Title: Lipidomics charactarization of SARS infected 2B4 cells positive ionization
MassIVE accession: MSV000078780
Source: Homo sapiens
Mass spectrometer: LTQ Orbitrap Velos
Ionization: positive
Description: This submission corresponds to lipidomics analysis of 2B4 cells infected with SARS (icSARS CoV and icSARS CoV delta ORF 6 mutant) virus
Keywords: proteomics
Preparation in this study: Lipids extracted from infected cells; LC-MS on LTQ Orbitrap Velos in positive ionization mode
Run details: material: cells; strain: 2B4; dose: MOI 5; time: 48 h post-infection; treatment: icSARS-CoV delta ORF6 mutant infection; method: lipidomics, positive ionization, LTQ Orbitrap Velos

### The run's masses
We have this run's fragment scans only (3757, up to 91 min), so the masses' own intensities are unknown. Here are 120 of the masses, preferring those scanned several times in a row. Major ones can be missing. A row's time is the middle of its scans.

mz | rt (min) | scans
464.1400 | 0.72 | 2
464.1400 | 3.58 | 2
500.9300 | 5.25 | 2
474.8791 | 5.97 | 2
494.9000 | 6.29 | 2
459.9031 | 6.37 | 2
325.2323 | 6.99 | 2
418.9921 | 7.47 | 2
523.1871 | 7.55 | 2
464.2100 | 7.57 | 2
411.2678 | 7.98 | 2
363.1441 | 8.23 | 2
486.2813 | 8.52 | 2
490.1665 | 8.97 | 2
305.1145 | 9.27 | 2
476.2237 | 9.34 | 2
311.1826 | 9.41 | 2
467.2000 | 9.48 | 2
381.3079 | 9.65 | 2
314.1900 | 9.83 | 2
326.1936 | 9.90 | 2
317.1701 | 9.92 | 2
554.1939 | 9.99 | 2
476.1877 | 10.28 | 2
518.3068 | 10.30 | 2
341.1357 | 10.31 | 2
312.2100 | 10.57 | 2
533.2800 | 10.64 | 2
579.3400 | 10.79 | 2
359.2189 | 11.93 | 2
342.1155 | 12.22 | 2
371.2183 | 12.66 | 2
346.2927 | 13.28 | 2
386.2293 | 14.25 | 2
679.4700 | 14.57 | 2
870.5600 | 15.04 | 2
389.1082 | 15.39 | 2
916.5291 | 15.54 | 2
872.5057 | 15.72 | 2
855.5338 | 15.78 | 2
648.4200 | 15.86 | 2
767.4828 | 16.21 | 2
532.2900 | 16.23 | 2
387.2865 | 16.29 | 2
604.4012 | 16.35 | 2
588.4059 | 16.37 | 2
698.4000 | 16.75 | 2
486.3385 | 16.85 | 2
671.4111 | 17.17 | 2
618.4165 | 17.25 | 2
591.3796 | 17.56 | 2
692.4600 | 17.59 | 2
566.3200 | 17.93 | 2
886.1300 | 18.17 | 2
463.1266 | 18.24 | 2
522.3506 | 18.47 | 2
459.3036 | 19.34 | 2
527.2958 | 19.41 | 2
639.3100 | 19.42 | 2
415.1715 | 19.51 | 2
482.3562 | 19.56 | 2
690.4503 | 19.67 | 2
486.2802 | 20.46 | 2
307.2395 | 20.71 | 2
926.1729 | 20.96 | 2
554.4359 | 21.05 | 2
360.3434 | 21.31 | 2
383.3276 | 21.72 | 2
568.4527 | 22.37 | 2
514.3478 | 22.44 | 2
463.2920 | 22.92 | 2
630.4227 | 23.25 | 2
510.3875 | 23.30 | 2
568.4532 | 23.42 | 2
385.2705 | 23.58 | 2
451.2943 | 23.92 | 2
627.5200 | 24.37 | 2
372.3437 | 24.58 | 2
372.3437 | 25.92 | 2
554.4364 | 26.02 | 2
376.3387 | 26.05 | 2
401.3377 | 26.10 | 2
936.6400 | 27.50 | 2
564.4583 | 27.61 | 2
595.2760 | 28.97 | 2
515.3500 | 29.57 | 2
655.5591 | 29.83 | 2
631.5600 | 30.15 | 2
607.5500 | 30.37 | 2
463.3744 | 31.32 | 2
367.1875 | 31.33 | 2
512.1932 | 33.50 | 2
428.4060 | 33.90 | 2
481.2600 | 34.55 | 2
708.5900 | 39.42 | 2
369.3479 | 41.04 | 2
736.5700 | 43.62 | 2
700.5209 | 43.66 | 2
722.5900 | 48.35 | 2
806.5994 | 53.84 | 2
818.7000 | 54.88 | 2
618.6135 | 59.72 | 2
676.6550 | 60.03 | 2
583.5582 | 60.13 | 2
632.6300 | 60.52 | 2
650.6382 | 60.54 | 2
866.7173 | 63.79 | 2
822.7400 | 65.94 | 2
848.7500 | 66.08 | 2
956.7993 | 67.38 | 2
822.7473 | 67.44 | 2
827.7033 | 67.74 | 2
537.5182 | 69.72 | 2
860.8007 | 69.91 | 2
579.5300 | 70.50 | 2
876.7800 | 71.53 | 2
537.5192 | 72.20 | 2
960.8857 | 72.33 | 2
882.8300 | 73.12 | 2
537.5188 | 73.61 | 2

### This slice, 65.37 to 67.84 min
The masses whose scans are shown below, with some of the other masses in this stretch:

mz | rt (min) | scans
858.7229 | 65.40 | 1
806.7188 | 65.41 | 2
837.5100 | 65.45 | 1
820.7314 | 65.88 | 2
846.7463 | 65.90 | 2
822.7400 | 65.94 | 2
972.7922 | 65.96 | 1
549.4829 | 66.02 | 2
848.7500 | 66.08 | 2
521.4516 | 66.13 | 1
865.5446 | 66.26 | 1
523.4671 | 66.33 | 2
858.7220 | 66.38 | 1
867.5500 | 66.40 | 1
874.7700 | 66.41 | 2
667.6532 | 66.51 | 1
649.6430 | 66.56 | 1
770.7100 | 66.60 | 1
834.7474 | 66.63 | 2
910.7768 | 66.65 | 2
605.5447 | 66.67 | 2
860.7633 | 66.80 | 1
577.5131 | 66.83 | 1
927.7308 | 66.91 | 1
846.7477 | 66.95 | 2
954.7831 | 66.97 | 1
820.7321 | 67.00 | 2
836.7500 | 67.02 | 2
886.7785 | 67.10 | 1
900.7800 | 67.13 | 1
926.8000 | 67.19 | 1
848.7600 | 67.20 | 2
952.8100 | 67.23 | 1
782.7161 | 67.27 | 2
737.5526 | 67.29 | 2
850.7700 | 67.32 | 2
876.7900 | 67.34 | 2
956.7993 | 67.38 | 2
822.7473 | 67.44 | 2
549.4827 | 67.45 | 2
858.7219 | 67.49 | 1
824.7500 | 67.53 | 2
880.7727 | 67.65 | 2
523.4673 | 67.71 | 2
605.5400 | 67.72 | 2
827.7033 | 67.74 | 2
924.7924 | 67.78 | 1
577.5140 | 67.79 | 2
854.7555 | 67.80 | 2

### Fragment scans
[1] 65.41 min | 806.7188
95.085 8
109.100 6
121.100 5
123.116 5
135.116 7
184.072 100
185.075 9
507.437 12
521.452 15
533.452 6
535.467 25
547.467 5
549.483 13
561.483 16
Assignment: triacylglycerol; TG 47:2; C50H92O6; [M+NH4]+. Sum composition; the individual chains are not resolved.
Peaks: m/z 95.085 C7H11+; m/z 109.100 C8H13+; m/z 121.100 C9H13+; m/z 123.116 C9H15+; m/z 135.116 C10H15+; m/z 507.437 C32H59O4+; m/z 521.452 C33H61O4+; m/z 533.452 C34H61O4+; m/z 535.467 C34H63O4+; m/z 547.467 C35H63O4+; m/z 549.483 C35H65O4+; m/z 561.483 C36H65O4+

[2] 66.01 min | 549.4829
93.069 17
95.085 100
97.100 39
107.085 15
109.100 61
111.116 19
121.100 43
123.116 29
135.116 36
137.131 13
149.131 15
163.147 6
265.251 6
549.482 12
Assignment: The ion is C35H65O4+.
Peaks: m/z 93.069 C7H9+; m/z 95.085 C7H11+; m/z 97.100 C7H13+; m/z 107.085 C8H11+; m/z 109.100 C8H13+; m/z 111.116 C8H15+; m/z 121.100 C9H13+; m/z 123.116 C9H15+; m/z 135.116 C10H15+; m/z 137.131 C10H17+; m/z 149.131 C11H17+; m/z 163.147 C12H19+; m/z 265.251 C18H33O+; m/z 549.482 C35H65O4+ (precursor)

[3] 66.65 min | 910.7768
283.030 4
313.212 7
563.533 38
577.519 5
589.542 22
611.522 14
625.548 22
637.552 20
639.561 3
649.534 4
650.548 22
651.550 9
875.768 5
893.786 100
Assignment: Tentative composition C58H104NO6+. This scan alone may not settle the call.

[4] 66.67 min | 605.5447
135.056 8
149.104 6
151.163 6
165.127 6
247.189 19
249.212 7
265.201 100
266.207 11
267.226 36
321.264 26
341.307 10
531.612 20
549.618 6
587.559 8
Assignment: The ion is C39H73O4+. This scan alone may not settle the call.

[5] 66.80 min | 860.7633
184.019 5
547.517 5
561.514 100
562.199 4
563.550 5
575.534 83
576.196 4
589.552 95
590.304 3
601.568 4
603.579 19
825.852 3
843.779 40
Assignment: Tentative composition C54H102NO6+.
Peaks: m/z 575.534 C38H71O3+; m/z 589.552 C39H73O3+

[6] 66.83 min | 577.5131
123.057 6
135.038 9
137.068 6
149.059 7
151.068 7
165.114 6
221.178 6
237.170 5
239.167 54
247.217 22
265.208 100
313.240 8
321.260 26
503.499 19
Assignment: Tentative composition C37H69O4+. This scan alone may not settle the call.

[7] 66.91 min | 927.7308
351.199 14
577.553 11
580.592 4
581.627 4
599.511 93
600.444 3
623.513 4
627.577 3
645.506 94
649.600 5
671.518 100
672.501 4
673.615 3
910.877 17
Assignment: Tentative composition C59H100NaO6+.
Peaks: m/z 577.553 C38H73O3+; m/z 645.506 C40H69O6+

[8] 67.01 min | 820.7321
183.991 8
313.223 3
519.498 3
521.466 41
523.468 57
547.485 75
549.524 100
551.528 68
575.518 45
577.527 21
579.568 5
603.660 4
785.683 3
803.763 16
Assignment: Tentative composition C51H98NO6+.

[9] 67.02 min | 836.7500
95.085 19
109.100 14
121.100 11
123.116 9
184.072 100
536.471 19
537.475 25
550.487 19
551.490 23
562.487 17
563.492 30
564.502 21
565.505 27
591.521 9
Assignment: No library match. No confident formula. By mass alone: 123.116 C9H15+, 121.100 C9H13+, 109.100 C8H13+, 95.085 C7H11+.

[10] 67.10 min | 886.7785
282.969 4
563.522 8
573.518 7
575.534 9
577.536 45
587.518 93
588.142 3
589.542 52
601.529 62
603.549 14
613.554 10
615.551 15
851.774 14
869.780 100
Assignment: Tentative composition C56H104NO6+.
Peaks: m/z 573.518 C38H69O3+; m/z 575.534 C38H71O3+; m/z 587.518 C35H71O6+; m/z 603.549 C36H75O6+; m/z 615.551 C37H75O6+; m/z 869.780 C56H103NO5+•

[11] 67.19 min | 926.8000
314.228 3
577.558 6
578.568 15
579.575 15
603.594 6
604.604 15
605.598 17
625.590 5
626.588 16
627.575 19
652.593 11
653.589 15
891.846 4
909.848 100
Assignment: Tentative composition C59H106NO6+. What was isolated is the M+2 isotope of that ion.

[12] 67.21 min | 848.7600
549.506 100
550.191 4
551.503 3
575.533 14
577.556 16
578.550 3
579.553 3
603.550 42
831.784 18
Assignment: The ion is C53H102NO6+. This scan alone may not settle the call.
Peaks: m/z 575.533 C38H71O3+; m/z 603.550 C36H75O6+

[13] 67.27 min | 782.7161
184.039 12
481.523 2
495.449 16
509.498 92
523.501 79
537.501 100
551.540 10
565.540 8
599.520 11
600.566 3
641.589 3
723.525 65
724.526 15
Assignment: The ion is C48H96NO6+. This scan alone may not settle the call.

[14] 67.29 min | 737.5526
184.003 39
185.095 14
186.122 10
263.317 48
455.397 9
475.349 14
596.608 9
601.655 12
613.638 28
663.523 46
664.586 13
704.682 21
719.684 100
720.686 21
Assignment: Tentative composition C42H78N2O6P+. This scan alone may not settle the call. Much of the strong signal is not assigned to this ion.

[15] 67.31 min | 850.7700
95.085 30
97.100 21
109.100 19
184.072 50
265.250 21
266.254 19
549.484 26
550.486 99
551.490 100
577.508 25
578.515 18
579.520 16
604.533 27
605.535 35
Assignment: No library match. No confident formula. By mass alone: 109.100 C8H13+, 97.100 C7H13+, 95.085 C7H11+.

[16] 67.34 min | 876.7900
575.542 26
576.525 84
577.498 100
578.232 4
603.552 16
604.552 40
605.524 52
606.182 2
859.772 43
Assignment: The ion is C55H106NO6+. This scan alone may not settle the call.

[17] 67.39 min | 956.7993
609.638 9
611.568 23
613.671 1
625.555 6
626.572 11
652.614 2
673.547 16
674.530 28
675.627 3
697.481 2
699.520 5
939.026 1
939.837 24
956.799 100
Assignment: Tentative composition C63H106NO5+. This scan alone may not settle the call.

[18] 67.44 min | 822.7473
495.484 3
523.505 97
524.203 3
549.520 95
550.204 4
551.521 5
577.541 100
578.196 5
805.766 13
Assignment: The ion is C51H100NO6+. This scan alone may not settle the call.
Peaks: m/z 523.505 C34H67O3+; m/z 549.520 C36H69O3+

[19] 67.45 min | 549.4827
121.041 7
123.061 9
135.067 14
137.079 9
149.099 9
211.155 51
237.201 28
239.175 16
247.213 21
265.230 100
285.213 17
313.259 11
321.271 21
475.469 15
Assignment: The ion is C35H65O4+. This scan alone may not settle the call.

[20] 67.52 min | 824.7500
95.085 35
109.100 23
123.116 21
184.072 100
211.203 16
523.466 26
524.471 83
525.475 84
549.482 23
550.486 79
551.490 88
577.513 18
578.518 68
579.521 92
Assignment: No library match. No confident formula. By mass alone: 123.116 C9H15+, 109.100 C8H13+, 95.085 C7H11+.

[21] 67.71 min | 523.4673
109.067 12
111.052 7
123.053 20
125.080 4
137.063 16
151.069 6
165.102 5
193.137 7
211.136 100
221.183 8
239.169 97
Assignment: The ion is C33H63O4+. This scan alone may not settle the call.

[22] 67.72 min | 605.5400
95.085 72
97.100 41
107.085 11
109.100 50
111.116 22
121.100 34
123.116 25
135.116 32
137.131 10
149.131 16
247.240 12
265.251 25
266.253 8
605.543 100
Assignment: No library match. No confident formula. By mass alone: 149.131 C11H17+, 137.131 C10H17+, 135.116 C10H15+, 123.116 C9H15+, 121.100 C9H13+, 111.116 C8H15+, 109.100 C8H13+, 107.085 C8H11+, 97.100 C7H13+, 95.085 C7H11+.

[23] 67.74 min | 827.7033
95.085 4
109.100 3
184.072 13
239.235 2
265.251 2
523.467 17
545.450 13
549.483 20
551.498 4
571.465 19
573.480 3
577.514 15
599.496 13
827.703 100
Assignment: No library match. No confident formula. By mass alone: 109.100 C8H13+, 95.085 C7H11+.

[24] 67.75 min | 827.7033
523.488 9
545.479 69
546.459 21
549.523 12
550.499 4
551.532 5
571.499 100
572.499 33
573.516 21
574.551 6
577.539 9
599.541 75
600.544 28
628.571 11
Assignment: The ion is C51H96NaO6+. This scan alone may not settle the call.

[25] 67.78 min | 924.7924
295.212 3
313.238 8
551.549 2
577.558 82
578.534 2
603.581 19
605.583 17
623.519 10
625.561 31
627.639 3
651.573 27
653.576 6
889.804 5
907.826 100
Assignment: The ion is C59H106NO6+. This scan alone may not settle the call.

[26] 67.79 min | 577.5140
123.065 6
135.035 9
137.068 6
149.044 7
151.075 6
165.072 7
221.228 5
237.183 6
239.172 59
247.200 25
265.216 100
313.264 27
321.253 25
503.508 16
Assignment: The ion is C37H69O4+. This scan alone may not settle the call.

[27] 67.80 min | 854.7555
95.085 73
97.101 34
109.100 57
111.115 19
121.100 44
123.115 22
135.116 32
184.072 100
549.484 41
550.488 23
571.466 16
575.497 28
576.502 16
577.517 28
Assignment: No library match. No confident formula. By mass alone: 135.116 C10H15+, 123.115 C9H15+, 121.100 C9H13+, 111.115 C8H15+, 109.100 C8H13+, 97.101 C7H13+, 95.085 C7H11+.

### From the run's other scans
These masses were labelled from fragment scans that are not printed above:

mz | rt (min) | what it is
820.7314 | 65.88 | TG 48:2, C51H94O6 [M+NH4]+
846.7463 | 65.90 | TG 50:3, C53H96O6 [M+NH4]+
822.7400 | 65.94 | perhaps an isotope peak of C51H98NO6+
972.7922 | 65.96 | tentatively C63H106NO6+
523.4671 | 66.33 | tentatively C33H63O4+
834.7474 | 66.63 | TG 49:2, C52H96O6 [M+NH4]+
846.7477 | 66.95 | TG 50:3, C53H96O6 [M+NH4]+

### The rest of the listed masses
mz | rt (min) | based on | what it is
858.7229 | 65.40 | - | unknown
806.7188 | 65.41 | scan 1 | TG 47:2, C50H92O6 [M+NH4]+
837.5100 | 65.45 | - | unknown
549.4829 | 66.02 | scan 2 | C35H65O4+
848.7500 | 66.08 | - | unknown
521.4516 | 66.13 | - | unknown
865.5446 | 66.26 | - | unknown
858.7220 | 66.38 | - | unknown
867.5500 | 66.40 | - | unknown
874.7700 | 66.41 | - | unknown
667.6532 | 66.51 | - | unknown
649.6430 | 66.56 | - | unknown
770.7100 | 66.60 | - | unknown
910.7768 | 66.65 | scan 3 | tentatively C58H104NO6+
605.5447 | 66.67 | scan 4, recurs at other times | probably C39H73O4+ (perhaps background, or a peak's tail)
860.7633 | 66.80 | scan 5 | tentatively C54H102NO6+
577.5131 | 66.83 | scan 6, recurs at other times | tentatively C37H69O4+ (perhaps background, or a peak's tail)
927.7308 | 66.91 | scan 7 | tentatively C59H100NaO6+
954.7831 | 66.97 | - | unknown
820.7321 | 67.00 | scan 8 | tentatively C51H98NO6+
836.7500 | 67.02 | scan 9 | unknown
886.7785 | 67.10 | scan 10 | tentatively C56H104NO6+
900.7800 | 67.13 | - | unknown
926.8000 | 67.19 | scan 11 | perhaps an isotope peak of C59H106NO6+
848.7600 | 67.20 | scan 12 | probably C53H102NO6+
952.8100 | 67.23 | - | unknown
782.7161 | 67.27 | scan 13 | probably C48H96NO6+
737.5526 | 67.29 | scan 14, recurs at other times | tentatively C42H78N2O6P+ (the spectrum may be mixed) (perhaps background, or a peak's tail)
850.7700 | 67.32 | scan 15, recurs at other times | unknown (perhaps background, or a peak's tail)
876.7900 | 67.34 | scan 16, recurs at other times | probably C55H106NO6+ (perhaps background, or a peak's tail)
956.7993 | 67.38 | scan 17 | tentatively C63H106NO5+
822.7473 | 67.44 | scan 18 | probably C51H100NO6+
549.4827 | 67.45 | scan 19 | probably C35H65O4+
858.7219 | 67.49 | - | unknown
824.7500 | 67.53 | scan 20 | unknown
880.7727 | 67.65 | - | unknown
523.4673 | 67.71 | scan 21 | probably C33H63O4+
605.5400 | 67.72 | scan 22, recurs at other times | unknown (perhaps background, or a peak's tail)
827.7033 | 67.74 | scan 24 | probably C51H96NaO6+
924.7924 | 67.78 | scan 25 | probably C59H106NO6+
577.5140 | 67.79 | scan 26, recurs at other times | probably C37H69O4+ (perhaps background, or a peak's tail)
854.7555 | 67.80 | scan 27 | unknown